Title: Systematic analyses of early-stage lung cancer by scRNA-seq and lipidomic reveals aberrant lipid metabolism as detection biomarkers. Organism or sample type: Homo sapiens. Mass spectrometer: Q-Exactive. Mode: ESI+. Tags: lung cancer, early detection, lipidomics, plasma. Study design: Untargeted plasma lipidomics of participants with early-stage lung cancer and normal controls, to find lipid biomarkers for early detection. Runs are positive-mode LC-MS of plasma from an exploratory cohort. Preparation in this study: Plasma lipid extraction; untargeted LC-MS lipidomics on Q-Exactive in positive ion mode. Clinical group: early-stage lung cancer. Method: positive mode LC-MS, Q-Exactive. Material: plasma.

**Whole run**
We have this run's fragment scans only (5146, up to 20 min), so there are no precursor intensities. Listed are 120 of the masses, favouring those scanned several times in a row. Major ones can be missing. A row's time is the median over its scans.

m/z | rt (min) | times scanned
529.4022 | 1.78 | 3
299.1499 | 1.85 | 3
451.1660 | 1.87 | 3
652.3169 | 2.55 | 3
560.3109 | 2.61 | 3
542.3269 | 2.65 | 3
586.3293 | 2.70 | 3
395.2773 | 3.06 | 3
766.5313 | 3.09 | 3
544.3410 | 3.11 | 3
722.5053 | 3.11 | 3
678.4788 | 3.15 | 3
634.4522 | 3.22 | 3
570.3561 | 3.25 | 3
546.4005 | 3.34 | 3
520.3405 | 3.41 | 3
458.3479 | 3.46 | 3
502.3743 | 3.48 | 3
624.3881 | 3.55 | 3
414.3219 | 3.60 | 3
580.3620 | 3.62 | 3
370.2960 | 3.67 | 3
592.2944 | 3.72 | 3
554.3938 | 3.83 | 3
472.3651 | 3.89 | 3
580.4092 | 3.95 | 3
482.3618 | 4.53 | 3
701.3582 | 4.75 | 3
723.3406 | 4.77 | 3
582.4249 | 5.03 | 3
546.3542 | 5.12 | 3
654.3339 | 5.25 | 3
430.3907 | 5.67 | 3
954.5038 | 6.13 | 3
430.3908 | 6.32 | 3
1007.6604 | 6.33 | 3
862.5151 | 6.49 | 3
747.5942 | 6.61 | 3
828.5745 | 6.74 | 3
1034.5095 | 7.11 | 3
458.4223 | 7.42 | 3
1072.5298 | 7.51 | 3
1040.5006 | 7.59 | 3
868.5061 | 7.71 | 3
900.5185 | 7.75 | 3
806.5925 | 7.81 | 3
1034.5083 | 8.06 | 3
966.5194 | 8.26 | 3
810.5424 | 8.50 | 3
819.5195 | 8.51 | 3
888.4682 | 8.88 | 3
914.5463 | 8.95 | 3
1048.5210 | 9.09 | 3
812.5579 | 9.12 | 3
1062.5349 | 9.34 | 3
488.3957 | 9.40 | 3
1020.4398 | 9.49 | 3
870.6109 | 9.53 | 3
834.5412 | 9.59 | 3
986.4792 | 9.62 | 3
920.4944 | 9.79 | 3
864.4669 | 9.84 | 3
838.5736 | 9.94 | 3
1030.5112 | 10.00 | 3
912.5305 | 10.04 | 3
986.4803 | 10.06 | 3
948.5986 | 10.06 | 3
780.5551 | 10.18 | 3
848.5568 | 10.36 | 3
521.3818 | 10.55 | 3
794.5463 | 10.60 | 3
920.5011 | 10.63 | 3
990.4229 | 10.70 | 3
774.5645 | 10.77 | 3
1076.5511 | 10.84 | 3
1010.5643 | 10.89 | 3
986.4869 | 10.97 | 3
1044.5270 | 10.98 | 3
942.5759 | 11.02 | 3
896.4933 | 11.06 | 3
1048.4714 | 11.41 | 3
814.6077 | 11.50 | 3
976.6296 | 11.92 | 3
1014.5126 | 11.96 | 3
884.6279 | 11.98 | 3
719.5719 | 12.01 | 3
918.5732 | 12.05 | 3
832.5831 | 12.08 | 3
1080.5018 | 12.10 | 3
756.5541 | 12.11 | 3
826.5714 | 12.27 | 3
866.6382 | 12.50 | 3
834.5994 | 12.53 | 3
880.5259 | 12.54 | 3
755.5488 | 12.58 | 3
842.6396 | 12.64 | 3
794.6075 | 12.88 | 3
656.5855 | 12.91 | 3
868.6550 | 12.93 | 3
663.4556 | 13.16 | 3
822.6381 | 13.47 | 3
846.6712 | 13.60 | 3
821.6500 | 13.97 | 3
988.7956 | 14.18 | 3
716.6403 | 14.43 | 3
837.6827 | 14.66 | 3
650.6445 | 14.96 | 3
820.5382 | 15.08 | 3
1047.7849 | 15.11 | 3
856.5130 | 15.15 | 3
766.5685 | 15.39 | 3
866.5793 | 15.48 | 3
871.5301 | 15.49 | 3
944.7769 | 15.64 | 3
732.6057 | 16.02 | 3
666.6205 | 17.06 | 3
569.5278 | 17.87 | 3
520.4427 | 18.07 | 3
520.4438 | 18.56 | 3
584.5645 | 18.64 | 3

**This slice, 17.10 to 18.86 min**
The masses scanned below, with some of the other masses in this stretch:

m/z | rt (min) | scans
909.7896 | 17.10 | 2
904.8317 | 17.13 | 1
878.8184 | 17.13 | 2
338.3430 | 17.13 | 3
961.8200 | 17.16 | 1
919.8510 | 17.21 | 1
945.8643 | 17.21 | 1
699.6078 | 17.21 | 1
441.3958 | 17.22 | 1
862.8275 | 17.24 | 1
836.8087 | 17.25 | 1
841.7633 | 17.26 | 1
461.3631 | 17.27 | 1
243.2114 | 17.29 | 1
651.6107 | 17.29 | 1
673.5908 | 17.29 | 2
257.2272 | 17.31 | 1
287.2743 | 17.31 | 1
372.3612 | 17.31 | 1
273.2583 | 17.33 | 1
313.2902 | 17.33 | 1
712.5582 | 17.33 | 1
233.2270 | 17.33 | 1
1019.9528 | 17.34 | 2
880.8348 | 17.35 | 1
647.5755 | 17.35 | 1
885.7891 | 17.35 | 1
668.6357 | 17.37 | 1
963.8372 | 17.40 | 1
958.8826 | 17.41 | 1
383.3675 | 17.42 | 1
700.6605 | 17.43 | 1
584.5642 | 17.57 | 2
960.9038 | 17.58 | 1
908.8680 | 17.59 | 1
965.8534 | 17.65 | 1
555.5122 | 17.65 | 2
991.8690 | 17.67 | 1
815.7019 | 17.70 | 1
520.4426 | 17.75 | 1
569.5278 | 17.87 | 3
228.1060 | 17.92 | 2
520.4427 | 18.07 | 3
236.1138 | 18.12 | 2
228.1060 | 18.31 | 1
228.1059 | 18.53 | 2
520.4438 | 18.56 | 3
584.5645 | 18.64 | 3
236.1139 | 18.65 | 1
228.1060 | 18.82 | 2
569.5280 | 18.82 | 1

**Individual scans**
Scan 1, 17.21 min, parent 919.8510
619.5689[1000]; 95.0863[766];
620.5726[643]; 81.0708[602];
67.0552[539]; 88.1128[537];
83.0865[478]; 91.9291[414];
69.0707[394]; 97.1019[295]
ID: Best ion formula, uncertain: C57H111N2O6+. Another ion of the same compound would help confirm this. (p = 0.89).
Assigned peaks:
- 97.1019 C7H13+
- 95.0863 C7H11+
- 88.1128 C5H14N+
- 83.0865 C6H11+
- 81.0708 C6H9+
- 69.0707 C5H9+
- 67.0552 C5H7+

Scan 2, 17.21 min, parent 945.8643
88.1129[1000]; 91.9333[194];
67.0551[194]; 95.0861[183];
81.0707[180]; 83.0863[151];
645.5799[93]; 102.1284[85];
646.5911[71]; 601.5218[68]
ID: Best ion formula, uncertain: C60H114NO6+. The selected precursor is its M+1 isotope peak. (p = 0.89)

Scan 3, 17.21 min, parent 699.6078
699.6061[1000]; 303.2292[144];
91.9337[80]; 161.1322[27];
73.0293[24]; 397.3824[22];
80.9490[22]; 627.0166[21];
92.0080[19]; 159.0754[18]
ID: C47H80NaO2+; most likely C47H80O2 as [M+Na]+. No structure assigned. This scan alone may not settle the call. (p = 0.92).
Candidates for C47H80O2 [M+Na]+, with the chance of each:
- 29% SE 29:1/18:2, CCCCCC=CCC=CCCCCCCCC(=O)OC1CCC2(C)C(=CCC3C2CCC2(C)C(C(C)CCC(CC)C(C)C)CCC32)C1
- 4% CCCCCC=CCC=CCCCCCCCC(=O)OC1CCC2(C)C3CCC4(C)C(CCC4C(C)CCC(C)C(C)C)C3=CCC2C1C (in silico)
- 67% other
Assigned peaks:
- 699.6061 precursor
- 303.2292 C18H32NaO2+
- 73.0293 C3H5O2+

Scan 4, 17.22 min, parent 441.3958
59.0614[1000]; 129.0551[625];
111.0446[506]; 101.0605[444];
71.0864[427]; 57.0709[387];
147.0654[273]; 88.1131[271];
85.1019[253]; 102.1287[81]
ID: C27H53O4+; most likely C27H52O4 as [M+H]+. No structure assigned. (p = 0.90).
Candidates for C27H52O4 [M+H]+, with the chance of each:
- 14% CCCCCCCCCCCCCOC(=O)CCCCC(=O)OCCCCCCCC (in silico)
- 86% other
Assigned peaks:
- 147.0654 C6H11O4+
- 129.0551 C6H9O3+
- 111.0446 C6H7O2+
- 101.0605 C5H9O2+
- 85.1019 C6H13+
- 71.0864 C5H11+
- 57.0709 C4H9+

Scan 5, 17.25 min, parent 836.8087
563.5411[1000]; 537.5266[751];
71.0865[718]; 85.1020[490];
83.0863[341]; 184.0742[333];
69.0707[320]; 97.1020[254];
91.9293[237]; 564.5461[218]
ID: Level 3: C53H102O5 | [M+NH4]+ | TG O-50:1 or isomer. Only the total of carbons and double bonds is known.
Assigned peaks:
- 563.5411 C37H71O3+
- 537.5266 C35H69O3+
- 97.1020 C7H13+
- 85.1020 C6H13+
- 83.0863 C6H11+
- 71.0865 C5H11+

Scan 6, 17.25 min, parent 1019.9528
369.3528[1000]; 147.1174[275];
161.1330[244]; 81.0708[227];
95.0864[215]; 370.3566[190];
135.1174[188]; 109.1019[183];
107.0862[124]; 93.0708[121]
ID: Fragments with one fitting formula: 147.1174 C11H15+, 135.1174 C10H15+, 109.1019 C8H13+, 107.0862 C8H11+, 95.0864 C7H11+, 93.0708 C7H9+, 81.0708 C6H9+. Formula: undetermined. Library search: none.

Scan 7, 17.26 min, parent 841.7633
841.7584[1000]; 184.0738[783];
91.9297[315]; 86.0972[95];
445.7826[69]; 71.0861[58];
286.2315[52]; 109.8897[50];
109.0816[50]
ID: Comes out with scan 5, and the two masses fit one molecule, C53H102O5, as [M+NH4]+ there and [M+Na]+ here. Going by this scan only: Fragments with one fitting formula: 86.0972 C5H12N+, 71.0861 C5H11+. Formula: undetermined. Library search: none.

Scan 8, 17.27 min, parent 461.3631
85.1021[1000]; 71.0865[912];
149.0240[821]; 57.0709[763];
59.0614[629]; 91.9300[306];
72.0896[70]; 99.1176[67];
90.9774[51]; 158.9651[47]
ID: [M+H]+ of C29H48O4; a weak lead is CC(C)CCCCCCCCOC(=O)c1ccccc1C(=O)OCCCCCCCC(C)C or something close to it. (p = 0.51).
Candidates for C29H48O4 [M+H]+, with the chance of each:
- 8% CC(C)CCCCCCCCOC(=O)c1ccccc1C(=O)OCCCCCCCC(C)C
- 8% 1-O-decyl 2-O-undecyl benzene-1,2-dicarboxylate, CCCCCCCCCCCOC(=O)c1ccccc1C(=O)OCCCCCCCCCC
- 5% CC(C)CCCCCCCCCCOC(=O)c1ccccc1C(=O)OCCCCCC(C)C
- 4% 1-O-decyl 2-O-(9-methyldecyl) benzene-1,2-dicarboxylate, CCCCCCCCCCOC(=O)c1ccccc1C(=O)OCCCCCCCCC(C)C
- 3% 2-O-(8-methylnonyl) 1-O-undecyl benzene-1,2-dicarboxylate, CCCCCCCCCCCOC(=O)c1ccccc1C(=O)OCCCCCCCC(C)C
- 72% other
Assigned peaks:
- 149.0240 C8H5O3+
- 99.1176 C7H15+
- 85.1021 C6H13+
- 71.0865 C5H11+
- 57.0709 C4H9+

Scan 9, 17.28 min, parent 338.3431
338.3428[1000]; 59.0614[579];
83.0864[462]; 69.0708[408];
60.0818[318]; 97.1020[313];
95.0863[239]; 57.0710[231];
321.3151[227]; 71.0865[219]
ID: C22H44NO+; most likely C22H43NO as [M+H]+. No structure assigned. (p = 0.81).
Assigned peaks:
- 338.3428 precursor
- 321.3151 C22H41O+ (NH3 lost)
- 97.1020 C7H13+
- 95.0863 C7H11+
- 83.0864 C6H11+
- 71.0865 C5H11+
- 69.0708 C5H9+
- 60.0818 C3H10N+
- 57.0710 C4H9+

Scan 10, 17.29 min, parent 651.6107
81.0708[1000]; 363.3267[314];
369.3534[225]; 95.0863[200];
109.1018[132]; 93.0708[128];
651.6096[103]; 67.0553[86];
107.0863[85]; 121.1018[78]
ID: Tentatively the lipid CE 18:1 (C45H78O2, [M+H]+). (p = 0.59).
Assigned peaks:
- 651.6096 precursor
- 369.3534 C27H45+
- 363.3267 C24H43O2+
- 121.1018 C9H13+
- 109.1018 C8H13+
- 107.0863 C8H11+
- 95.0863 C7H11+
- 93.0708 C7H9+
- 81.0708 C6H9+
- 67.0553 C5H7+

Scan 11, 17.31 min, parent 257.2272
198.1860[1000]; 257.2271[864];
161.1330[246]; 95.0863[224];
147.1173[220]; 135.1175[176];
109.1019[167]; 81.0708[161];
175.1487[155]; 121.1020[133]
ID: Composition C19H29+; not identified further. (p = 0.97).
Candidates, with the chance of each:
- 21% CC12C=CCC1C1CC=C3CCCCC3(C)C1CC2 as [M+H]+
- 7% Androstenol, CC12C=CCC1C1CCC3CC(O)CCC3(C)C1CC2 as [M+H-H2O]+
- 6% Androstane-3,17-diol, CC12CCC3C(CCC4CC(O)CCC43C)C1CCC2O as [M+H-2H2O]+
- 4% CC12CCCC=C1CCC1C2CCC2(C)C(O)CCC12 as [M+H-H2O]+
- 62% other
Assigned peaks:
- 257.2271 precursor
- 175.1487 C13H19+ (C6H10 lost)
- 161.1330 C12H17+ (C7H12 lost)
- 147.1173 C11H15+
- 135.1175 C10H15+
- 121.1020 C9H13+
- 109.1019 C8H13+
- 95.0863 C7H11+
- 81.0708 C6H9+

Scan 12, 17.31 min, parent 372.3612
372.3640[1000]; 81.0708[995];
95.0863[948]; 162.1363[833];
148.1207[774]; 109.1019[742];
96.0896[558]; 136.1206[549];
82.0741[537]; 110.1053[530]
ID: Fragments with one fitting formula: 109.1019 C8H13+, 95.0863 C7H11+, 81.0708 C6H9+. Formula: undetermined. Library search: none.

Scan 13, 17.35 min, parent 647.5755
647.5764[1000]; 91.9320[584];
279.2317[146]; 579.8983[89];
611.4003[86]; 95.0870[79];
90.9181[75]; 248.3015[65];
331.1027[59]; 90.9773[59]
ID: Composition C43H76NaO2+; not identified further. This scan alone may not settle the call.

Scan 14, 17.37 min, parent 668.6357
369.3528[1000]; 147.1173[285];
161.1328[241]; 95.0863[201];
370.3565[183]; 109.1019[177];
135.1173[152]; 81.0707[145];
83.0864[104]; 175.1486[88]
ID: Appears at about the same time as scan 10, and together they fit one molecule, C45H78O2, as [M+H]+ there and [M+NH4]+ here. [M+NH4]+ of CE 18:1, C45H78O2 (rule-based lipid annotation). The chain is known only by its carbons and double bonds.
Assigned peaks:
- 369.3528 C27H45+
- 175.1486 C13H19+
- 161.1328 C12H17+
- 147.1173 C11H15+
- 135.1173 C10H15+
- 109.1019 C8H13+
- 95.0863 C7H11+
- 83.0864 C6H11+
- 81.0707 C6H9+

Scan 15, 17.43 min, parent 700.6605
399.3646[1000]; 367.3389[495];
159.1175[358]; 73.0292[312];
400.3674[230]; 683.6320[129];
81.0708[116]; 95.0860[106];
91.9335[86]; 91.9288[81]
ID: C46H86NO3+; most likely C46H82O3 as [M+NH4]+. No structure assigned. (p = 0.96). Likely class: Steroids and steroid derivatives.
Candidates for C46H82O3 [M+NH4]+, with the chance of each:
- 12% CCCCCCCCCCCCCCCCCC(=O)OC1CCC2(C)C(=CC(OC)C3C2CCC2(C)C(C(C)CCCC(C)C)CCC32)C1 (in silico)
- 4% CC(C)CCCCCCCCCCCCCCCOC(=O)OC1CCC2(C)C(=CCC3C2CCC2(C)C(C(C)CCCC(C)C)CCC32)C1
- 84% other
Assigned peaks:
- 399.3646 C28H47O+
- 367.3389 C27H43+
- 159.1175 C12H15+
- 95.0860 C7H11+
- 81.0708 C6H9+
- 73.0292 C3H5O2+

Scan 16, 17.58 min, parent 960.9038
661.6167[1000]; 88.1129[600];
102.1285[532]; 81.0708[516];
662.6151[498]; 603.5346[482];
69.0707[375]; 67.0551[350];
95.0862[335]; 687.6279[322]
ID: Best ion formula, uncertain: C61H118NO6+. (p = 0.89). Likely class: Glycerolipids. This scan alone may not settle the call.
Assigned peaks:
- 687.6279 C45H83O4+
- 662.6151 C42H80NO4+
- 661.6167 C43H81O4+
- 603.5346 C39H71O4+
- 95.0862 C7H11+
- 81.0708 C6H9+
- 69.0707 C5H9+
- 67.0551 C5H7+

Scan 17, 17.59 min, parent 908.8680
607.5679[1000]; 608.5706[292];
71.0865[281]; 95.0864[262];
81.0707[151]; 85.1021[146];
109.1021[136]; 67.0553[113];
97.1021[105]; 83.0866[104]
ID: Level 3: TG 54:0 | C57H110O6 | [M+NH4]+.
Assigned peaks:
- 607.5679 C39H75O4+
- 109.1021 C8H13+
- 97.1021 C7H13+
- 95.0864 C7H11+
- 85.1021 C6H13+
- 83.0866 C6H11+
- 81.0707 C6H9+
- 71.0865 C5H11+
- 67.0553 C5H7+

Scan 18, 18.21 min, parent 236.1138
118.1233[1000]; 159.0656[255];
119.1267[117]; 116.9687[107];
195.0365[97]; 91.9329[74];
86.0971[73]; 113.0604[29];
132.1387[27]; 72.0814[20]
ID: Composition C9H18NO6+; not identified further. (p = 0.98).
Assigned peaks:
- 159.0656 C7H11O4+ (C2H7NO2 lost)

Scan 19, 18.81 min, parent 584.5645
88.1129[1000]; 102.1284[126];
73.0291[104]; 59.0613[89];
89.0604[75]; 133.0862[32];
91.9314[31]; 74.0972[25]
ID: Fragments with one fitting formula: 102.1284 C6H16N+, 89.0604 C4H9O2+, 88.1129 C5H14N+, 73.0291 C3H5O2+. Formula candidates: C36H74NO4+, score 0.73. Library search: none.

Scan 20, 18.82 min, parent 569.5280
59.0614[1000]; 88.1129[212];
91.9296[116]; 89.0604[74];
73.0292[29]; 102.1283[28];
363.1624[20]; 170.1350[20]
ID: Composition C34H69N2O4+; not identified further. Another ion of the same compound would help confirm this. (p = 0.92).
Assigned peaks:
- 88.1129 C5H14N+
- 59.0614 C2H7N2+

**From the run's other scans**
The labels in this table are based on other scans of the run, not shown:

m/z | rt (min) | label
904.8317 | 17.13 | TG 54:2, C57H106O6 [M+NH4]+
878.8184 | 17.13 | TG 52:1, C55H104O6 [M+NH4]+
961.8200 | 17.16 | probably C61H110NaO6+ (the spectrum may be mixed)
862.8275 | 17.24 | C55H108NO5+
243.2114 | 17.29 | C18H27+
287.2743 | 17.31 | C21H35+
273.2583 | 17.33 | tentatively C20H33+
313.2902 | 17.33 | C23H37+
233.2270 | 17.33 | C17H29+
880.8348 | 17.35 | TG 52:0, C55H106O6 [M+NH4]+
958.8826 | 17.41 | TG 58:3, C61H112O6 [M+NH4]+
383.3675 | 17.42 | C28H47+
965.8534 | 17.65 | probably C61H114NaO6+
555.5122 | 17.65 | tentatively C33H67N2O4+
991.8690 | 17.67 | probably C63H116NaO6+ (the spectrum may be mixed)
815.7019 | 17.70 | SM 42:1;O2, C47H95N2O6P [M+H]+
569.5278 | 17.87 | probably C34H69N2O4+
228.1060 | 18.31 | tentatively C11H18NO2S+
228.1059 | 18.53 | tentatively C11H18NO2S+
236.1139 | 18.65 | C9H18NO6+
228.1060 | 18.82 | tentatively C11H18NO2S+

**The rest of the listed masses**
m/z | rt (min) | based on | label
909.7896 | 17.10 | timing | probably [M+Na]+ of the molecule that gives 904.8317 (TG 54:2)
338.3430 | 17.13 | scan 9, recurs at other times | probably C22H43NO [M+H]+ (perhaps background, or a peak's tail)
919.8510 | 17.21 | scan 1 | tentatively C57H111N2O6+
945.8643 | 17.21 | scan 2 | perhaps an isotope peak of C60H114NO6+
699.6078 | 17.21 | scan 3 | probably C47H80O2 [M+Na]+
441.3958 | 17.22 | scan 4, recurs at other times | probably C27H52O4 [M+H]+ (perhaps background, or a peak's tail)
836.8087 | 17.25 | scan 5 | tentatively TG O-50:1 or an isomer, C53H102O5 [M+NH4]+
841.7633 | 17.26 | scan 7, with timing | probably [M+Na]+ of the molecule that gives 836.8087 (tentatively TG O-50:1 or an isomer)
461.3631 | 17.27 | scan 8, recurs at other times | tentatively CC(C)CCCCCCCCOC(=O)c1ccccc1C(=O)OCCCCCCCC(C)C or an isomer, C29H48O4 [M+H]+, usually a lab contaminant (perhaps background, or a peak's tail)
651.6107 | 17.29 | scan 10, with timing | probably [M+H]+ of the molecule that gives 668.6357 (CE 18:1)
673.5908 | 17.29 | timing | probably [M+Na]+ of the molecule that gives 668.6357 (CE 18:1)
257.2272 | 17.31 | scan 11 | C19H29+
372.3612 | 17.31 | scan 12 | unknown
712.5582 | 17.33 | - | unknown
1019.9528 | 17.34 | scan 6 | unknown
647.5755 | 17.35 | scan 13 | probably C43H76NaO2+
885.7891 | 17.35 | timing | probably [M+Na]+ of the molecule that gives 880.8348 (TG 52:0)
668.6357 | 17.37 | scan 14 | CE 18:1, C45H78O2 [M+NH4]+
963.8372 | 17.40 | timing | probably [M+Na]+ of the molecule that gives 958.8826 (TG 58:3)
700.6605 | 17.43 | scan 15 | probably C46H82O3 [M+NH4]+
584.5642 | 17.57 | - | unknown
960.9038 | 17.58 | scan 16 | tentatively C61H118NO6+
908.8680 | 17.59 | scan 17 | TG 54:0, C57H110O6 [M+NH4]+
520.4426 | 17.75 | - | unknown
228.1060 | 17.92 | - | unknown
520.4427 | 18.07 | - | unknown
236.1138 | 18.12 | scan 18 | C9H18NO6+
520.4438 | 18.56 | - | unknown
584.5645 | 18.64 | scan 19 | unknown
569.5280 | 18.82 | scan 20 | probably C34H69N2O4+

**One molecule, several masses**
- At 17.13 min, 2 masses probably come from one molecule, TG 54:2 (C57H106O6): 904.8317 [M+NH4]+ and 909.7896 [M+Na]+.
- At 17.25 min, 2 masses probably come from one molecule, tentatively TG O-50:1 or an isomer (C53H102O5): 836.8087 [M+NH4]+ and 841.7633 [M+Na]+.
- At 17.35 min, 2 masses probably come from one molecule, TG 52:0 (C55H106O6): 880.8348 [M+NH4]+ and 885.7891 [M+Na]+.
- At 17.37 min, 3 masses probably come from one molecule, CE 18:1 (C45H78O2): 668.6357 [M+NH4]+, 651.6107 [M+H]+ and 673.5908 [M+Na]+.
- At 17.41 min, 2 masses probably come from one molecule, TG 58:3 (C61H112O6): 958.8826 [M+NH4]+ and 963.8372 [M+Na]+.